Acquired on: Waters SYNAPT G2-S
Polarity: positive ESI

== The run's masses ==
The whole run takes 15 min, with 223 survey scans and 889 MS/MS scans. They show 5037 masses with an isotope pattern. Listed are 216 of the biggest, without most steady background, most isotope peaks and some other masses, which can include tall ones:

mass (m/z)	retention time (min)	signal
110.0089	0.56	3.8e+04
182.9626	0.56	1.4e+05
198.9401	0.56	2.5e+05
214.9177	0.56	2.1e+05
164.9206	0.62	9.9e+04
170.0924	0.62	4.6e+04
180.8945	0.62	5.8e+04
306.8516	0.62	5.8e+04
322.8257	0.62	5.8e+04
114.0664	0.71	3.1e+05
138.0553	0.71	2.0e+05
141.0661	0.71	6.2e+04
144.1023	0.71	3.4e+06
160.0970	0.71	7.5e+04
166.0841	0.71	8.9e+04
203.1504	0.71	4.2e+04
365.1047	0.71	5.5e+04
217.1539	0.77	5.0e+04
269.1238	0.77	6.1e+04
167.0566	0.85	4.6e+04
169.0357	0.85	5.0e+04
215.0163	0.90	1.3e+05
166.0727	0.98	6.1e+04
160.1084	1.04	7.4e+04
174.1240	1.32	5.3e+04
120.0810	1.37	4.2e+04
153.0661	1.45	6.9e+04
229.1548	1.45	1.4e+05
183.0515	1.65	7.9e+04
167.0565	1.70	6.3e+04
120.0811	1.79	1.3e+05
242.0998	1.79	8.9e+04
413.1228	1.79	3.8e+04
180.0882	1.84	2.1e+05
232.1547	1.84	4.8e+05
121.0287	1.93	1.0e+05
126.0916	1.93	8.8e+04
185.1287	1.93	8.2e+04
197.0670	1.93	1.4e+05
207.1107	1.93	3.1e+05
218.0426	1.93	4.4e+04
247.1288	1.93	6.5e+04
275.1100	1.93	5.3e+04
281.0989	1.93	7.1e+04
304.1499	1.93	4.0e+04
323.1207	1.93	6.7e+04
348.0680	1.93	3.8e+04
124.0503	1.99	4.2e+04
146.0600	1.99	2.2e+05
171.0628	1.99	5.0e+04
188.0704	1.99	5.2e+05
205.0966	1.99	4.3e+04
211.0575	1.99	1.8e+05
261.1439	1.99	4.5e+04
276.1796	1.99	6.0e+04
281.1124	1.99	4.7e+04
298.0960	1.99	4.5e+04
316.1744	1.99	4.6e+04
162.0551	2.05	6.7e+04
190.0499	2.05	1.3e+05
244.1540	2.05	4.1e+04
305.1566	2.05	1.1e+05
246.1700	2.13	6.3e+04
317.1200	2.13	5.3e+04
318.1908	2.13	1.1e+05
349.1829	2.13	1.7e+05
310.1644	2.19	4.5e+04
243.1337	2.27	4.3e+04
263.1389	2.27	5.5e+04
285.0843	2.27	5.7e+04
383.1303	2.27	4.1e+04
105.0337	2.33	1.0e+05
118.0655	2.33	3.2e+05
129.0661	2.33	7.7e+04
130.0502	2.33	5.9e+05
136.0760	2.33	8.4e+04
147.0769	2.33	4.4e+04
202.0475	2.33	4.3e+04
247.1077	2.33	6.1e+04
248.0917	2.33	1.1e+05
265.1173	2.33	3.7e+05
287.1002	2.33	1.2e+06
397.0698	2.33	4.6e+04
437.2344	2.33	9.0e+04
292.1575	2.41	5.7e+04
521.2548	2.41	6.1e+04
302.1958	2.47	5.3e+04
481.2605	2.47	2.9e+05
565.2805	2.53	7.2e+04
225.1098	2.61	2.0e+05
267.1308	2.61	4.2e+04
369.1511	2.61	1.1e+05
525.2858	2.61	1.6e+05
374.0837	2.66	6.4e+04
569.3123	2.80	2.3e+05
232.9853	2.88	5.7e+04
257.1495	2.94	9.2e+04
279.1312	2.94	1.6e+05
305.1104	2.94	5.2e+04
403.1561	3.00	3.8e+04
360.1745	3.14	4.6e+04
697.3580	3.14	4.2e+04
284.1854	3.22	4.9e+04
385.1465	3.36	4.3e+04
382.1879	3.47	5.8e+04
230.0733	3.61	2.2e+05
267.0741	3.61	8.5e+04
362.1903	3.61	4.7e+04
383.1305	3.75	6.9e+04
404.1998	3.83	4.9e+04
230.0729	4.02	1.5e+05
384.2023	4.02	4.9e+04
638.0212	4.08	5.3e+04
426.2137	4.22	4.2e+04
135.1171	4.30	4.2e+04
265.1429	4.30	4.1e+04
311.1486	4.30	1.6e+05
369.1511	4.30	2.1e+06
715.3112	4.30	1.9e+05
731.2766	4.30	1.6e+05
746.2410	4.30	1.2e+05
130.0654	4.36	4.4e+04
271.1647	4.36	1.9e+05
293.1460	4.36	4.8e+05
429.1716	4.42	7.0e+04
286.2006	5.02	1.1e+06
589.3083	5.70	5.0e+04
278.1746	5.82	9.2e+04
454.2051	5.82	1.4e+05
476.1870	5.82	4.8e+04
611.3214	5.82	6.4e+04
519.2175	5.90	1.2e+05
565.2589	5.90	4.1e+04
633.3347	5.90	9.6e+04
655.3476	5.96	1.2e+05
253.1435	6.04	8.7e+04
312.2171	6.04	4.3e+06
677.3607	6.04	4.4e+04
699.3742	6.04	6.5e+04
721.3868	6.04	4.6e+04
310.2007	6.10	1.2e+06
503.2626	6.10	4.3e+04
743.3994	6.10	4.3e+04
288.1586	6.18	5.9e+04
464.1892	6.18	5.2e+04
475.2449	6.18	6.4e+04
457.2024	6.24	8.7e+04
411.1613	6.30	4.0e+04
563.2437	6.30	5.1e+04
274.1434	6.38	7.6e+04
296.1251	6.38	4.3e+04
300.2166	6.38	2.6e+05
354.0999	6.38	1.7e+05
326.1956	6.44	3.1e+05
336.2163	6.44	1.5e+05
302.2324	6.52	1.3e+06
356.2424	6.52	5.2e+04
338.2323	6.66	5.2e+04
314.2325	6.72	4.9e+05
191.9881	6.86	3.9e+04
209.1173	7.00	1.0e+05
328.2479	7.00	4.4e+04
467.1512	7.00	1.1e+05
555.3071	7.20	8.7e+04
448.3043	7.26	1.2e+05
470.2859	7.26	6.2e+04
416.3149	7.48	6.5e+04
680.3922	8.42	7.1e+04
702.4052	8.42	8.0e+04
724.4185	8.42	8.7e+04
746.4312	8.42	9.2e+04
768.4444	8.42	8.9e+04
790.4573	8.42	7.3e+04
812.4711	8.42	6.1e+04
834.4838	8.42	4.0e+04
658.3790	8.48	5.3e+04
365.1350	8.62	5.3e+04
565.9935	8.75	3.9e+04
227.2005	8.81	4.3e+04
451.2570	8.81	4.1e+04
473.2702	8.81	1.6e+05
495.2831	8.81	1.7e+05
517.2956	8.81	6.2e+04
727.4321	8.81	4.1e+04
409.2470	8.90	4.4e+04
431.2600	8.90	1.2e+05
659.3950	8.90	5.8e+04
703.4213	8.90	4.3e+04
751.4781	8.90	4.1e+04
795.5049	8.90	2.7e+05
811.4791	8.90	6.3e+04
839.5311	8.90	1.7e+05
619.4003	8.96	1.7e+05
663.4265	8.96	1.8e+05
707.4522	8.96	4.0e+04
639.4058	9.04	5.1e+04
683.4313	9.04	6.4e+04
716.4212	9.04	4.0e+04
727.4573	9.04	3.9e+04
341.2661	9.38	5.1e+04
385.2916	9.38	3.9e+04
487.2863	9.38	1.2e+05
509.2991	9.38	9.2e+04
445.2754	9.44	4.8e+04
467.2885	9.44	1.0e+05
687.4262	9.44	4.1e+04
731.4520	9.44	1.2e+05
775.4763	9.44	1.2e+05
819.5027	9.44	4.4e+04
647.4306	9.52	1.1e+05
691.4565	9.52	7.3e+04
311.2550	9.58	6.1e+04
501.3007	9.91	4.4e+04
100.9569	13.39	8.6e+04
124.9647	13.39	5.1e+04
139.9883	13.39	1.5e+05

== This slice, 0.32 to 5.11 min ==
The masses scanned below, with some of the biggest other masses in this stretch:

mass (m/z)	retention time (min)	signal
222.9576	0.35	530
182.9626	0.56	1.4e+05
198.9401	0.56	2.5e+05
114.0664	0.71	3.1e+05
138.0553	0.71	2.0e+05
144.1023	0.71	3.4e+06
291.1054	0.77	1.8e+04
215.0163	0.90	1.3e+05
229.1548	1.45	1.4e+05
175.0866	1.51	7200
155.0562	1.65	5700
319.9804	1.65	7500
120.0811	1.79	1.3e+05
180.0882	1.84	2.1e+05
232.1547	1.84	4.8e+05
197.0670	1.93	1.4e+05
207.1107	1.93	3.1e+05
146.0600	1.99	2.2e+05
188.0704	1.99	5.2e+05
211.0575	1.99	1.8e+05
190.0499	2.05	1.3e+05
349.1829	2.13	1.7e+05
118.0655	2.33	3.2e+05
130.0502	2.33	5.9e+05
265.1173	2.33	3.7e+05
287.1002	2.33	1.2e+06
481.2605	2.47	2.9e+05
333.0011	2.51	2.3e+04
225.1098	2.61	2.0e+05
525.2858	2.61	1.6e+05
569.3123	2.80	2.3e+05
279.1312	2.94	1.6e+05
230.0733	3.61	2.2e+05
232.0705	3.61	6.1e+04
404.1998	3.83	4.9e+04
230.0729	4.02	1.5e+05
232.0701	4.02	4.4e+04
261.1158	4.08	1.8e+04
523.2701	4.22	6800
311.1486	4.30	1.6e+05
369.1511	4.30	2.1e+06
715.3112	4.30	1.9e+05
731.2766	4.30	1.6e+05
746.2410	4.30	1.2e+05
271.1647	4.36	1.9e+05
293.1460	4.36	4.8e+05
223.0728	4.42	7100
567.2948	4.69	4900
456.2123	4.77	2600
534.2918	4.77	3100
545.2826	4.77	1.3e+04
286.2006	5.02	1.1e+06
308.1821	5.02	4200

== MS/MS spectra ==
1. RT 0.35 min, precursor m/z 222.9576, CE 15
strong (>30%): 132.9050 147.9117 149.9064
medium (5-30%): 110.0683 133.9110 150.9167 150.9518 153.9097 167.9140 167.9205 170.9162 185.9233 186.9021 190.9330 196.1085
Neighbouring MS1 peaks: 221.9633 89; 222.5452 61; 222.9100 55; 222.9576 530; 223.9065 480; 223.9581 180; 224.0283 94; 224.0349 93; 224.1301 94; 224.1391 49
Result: Likely inorganic or metal-containing ion. This scan alone may not settle the call.

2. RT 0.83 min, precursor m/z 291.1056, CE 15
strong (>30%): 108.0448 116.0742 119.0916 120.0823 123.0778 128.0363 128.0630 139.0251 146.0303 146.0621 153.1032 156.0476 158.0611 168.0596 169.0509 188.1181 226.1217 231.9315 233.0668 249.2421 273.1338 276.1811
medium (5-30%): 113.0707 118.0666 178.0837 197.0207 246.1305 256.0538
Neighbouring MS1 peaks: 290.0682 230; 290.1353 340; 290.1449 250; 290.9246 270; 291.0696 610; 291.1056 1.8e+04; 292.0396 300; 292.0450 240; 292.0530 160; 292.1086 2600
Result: C11H16N4NaO4+; most likely C11H16N4O4 as [M+Na]+. No structure assigned. This ion alone may not settle the call.
Peaks:
  108.0448: C6H6NO+
  113.0707: C5H9N2O+
  118.0666: C8H8N+
  120.0823: C8H10N+
  139.0251: C4H3N4O2+
  153.1032: C8H13N2O+
  158.0611: C10H8NO+

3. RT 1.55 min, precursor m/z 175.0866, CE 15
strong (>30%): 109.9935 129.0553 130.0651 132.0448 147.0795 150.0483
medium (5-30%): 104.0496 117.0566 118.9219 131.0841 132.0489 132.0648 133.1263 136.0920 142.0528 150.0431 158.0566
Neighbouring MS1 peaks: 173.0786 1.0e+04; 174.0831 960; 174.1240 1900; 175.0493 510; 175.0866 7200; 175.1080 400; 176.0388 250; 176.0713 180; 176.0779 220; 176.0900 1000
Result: Ion formula probably C10H11N2O+. Possibly formed in the source.

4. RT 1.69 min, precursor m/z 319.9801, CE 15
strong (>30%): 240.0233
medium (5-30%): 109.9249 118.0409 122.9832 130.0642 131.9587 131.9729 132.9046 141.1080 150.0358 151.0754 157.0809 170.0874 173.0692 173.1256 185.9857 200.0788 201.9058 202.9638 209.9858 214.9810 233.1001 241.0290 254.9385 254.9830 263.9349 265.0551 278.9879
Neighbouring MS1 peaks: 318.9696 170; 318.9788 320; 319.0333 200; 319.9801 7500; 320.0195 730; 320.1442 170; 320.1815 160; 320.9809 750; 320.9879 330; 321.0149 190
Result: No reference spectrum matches. No formula scored well. Neutral losses: SO3 to 240.0233.

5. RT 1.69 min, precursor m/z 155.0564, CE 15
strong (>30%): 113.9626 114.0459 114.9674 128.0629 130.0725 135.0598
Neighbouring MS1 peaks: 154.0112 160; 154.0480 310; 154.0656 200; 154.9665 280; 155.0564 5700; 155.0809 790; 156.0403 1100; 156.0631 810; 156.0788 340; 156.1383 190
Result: Ion formula probably C5H7N4O2+. Possibly formed in the source. Some main peaks are unassigned, so the spectrum may be mixed.

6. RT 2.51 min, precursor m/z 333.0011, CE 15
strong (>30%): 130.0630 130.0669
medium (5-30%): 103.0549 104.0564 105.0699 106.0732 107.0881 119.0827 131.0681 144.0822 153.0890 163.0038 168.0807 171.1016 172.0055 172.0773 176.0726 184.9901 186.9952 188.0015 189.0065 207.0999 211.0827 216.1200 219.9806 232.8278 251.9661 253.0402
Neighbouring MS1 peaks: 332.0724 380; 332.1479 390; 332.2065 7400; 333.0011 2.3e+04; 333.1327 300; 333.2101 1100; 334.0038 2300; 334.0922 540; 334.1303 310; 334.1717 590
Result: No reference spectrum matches. No formula scored well. Fragments with one fitting formula: 105.0699 C8H9+, 103.0549 C8H7+.

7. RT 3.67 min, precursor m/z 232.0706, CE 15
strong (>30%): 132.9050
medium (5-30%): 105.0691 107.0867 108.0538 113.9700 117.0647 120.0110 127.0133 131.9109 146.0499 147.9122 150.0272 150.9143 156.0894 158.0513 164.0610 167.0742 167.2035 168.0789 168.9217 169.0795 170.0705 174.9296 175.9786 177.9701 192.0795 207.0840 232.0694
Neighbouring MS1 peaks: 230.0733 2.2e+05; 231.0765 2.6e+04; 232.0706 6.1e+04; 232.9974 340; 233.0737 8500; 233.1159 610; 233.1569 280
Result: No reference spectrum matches. No formula scored well.

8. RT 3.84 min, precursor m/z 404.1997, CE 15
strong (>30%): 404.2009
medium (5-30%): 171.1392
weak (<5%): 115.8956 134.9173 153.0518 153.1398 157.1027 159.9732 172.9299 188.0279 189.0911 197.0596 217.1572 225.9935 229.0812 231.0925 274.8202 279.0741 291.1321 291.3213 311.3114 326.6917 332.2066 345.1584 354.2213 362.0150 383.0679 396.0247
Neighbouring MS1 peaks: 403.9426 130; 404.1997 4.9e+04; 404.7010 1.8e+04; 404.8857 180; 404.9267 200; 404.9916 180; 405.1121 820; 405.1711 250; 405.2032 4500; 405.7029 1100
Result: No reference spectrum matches. No formula scored well. Fragments with one fitting formula: 171.1392 C10H19O2+, 153.1398 C9H17N2+.

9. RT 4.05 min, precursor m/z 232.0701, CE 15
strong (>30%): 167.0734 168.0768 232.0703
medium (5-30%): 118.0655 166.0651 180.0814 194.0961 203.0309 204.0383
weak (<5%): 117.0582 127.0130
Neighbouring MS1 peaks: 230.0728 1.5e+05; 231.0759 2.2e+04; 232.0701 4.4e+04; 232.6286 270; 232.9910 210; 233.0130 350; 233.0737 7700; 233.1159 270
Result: Composition C14H13ClN+; not identified further. What was isolated is the M+2 isotope of that ion.

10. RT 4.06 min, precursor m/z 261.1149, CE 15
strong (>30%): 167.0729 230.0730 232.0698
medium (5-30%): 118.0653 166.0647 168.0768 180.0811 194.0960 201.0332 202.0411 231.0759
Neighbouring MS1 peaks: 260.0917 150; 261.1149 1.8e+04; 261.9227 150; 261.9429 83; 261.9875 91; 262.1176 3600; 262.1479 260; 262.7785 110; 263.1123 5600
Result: [M+H]+ of C15H17ClN2; best candidate, uncertain: 3-(4-chlorophenyl)-N-methyl-3-pyridin-2-ylpropan-1-amine, CNCCC(c1ccc(Cl)cc1)c1ccccn1.
Peaks:
  118.0653: C8H8N+
  202.0411: C12H9ClN+
  230.0730: C14H13ClN+
Candidates for C15H17ClN2 [M+H]+, with the chance of each:
  0.67 3-(4-chlorophenyl)-N-methyl-3-pyridin-2-ylpropan-1-amine, CNCCC(c1ccc(Cl)cc1)c1ccccn1
  0.33 something else

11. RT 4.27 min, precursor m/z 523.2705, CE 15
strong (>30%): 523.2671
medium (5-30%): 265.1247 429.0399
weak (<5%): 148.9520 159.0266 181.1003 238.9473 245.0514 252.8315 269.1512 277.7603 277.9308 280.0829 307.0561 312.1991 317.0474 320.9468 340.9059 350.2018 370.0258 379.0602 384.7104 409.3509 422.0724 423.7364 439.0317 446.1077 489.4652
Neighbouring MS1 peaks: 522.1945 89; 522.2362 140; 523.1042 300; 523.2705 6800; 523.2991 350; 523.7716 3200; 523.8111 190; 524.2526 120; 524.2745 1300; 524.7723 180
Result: Likely multiply charged ion. This ion alone may not settle the call.

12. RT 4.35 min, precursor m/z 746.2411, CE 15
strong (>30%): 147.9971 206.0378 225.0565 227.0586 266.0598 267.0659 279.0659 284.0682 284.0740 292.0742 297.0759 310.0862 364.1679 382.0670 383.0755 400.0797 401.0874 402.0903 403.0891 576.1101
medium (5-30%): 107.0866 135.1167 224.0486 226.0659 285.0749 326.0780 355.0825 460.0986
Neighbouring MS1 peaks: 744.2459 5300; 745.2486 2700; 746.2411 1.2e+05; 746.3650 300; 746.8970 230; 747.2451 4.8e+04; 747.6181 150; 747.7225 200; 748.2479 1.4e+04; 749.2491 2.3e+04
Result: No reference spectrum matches. Tentative formulas, best first: C39H40NO14+, score 0.10. Fragments with one fitting formula: 135.1167 C10H15+, 107.0866 C8H11+.

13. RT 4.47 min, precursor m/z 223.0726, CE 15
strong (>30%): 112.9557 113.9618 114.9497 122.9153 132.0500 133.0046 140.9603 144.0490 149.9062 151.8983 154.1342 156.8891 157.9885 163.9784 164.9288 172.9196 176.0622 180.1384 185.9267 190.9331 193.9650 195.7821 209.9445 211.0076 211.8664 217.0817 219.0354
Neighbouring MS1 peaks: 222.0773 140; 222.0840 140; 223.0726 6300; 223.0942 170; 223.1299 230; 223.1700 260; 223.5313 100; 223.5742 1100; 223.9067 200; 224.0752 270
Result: Likely multiply charged ion. This ion alone may not settle the call.

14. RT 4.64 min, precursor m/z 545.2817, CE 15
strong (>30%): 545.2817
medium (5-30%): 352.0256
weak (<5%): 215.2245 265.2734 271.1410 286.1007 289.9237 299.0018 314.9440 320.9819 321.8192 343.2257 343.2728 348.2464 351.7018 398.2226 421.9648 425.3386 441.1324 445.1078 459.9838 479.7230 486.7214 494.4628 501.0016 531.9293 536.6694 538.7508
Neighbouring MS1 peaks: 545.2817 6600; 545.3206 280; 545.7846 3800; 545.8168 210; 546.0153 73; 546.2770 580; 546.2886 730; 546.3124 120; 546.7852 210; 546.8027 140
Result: Likely multiply charged ion. This ion alone may not settle the call.

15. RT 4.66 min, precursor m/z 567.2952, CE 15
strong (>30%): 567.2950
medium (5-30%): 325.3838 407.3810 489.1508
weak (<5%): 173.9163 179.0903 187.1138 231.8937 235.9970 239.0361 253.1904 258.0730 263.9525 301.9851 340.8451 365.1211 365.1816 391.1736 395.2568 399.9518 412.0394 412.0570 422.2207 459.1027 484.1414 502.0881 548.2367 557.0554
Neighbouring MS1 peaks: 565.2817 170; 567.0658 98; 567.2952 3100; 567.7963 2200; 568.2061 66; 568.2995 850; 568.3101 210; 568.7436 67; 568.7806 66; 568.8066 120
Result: Likely multiply charged ion. This ion alone may not settle the call.

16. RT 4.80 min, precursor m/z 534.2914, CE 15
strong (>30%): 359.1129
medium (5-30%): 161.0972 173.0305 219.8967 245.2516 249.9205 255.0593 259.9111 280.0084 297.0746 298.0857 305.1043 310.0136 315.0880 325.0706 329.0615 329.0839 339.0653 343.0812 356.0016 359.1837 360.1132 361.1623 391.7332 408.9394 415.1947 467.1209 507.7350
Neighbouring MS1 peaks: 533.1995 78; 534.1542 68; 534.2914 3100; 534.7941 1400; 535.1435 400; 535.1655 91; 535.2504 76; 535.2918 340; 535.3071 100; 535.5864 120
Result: Likely multiply charged ion. This ion alone may not settle the call.

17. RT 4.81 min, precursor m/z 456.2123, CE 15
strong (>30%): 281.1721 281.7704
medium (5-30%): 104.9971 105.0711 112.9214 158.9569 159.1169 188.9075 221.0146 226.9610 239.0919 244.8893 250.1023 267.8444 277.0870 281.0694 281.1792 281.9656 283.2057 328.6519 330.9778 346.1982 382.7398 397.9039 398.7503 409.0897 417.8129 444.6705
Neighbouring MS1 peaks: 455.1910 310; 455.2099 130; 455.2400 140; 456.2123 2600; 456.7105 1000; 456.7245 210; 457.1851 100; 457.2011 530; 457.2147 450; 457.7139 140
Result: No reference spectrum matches. No formula scored well. Fragments with one fitting formula: 159.1169 C12H15+, 105.0711 C8H9+.

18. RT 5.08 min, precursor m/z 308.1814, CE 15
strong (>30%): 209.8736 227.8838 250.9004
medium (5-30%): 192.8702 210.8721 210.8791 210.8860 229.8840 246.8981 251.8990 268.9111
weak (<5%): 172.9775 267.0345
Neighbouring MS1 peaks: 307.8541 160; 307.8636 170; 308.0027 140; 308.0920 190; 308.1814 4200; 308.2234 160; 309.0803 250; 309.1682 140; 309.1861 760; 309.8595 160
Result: Composition C15H27NNaO4+; not identified further. This ion alone may not settle the call. Some main peaks are unassigned, so the spectrum may be mixed.

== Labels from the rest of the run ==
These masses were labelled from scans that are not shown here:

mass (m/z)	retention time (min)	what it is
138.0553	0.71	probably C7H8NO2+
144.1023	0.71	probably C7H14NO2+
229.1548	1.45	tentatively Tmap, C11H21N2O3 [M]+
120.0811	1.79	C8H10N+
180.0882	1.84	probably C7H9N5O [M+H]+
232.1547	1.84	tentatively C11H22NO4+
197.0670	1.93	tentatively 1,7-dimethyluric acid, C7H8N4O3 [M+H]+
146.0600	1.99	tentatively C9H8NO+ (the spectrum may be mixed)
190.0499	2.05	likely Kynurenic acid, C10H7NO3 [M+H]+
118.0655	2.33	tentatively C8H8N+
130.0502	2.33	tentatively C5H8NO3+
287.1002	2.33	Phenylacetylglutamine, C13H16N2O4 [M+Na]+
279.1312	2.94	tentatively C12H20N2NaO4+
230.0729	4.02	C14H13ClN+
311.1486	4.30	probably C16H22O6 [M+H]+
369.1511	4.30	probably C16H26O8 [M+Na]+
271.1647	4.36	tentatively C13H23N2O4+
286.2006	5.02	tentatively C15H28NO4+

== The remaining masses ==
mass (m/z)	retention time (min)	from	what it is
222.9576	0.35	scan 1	probably an inorganic or metal-containing ion
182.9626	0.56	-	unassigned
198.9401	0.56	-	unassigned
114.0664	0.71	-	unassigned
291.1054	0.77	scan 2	probably C11H16N4O4 [M+Na]+
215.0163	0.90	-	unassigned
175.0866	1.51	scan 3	tentatively C10H11N2O+
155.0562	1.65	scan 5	tentatively C5H7N4O2+ (the spectrum may be mixed)
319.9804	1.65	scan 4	unassigned
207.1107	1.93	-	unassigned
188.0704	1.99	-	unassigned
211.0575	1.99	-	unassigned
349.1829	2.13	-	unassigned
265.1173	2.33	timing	probably [M+H]+ of the molecule that gives 287.1002 (Phenylacetylglutamine)
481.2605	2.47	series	likely a PEG-type polymer or detergent, one of a series with steps of C2H4O
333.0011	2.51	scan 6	unassigned
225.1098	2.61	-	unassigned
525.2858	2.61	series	likely a PEG-type polymer or detergent, one of a series with steps of C2H4O
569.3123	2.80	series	likely a PEG-type polymer or detergent, one of a series with steps of C2H4O
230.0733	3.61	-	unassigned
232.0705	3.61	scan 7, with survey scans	probably an isotope peak of 230.0733
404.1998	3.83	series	likely a PEG-type polymer or detergent, one of a series with steps of C2H4O
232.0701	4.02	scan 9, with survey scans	probably an isotope peak of 230.0729
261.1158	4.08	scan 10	tentatively 3-(4-chlorophenyl)-N-methyl-3-pyridin-2-ylpropan-1-amine, C15H17ClN2 [M+H]+
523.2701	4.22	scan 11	probably a multiply charged ion
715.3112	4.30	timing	probably [2M+Na]+ of the molecule that gives 369.1511 (C16H26O8)
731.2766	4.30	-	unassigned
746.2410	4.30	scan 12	unassigned
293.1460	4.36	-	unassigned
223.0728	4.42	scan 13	probably a multiply charged ion
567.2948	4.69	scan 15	probably a multiply charged ion
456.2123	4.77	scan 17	unassigned
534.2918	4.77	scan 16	probably a multiply charged ion
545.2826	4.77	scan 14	probably a multiply charged ion
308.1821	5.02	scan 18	probably C15H27NNaO4+ (the spectrum may be mixed)

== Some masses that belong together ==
- At 2.33 min, 2 masses probably come from one molecule, Phenylacetylglutamine (C13H16N2O4): 287.1002 [M+Na]+ and 265.1173 [M+H]+.
- At 4.30 min, 2 masses probably come from one molecule, C16H26O8: 369.1511 [M+Na]+ and 715.3112 [2M+Na]+.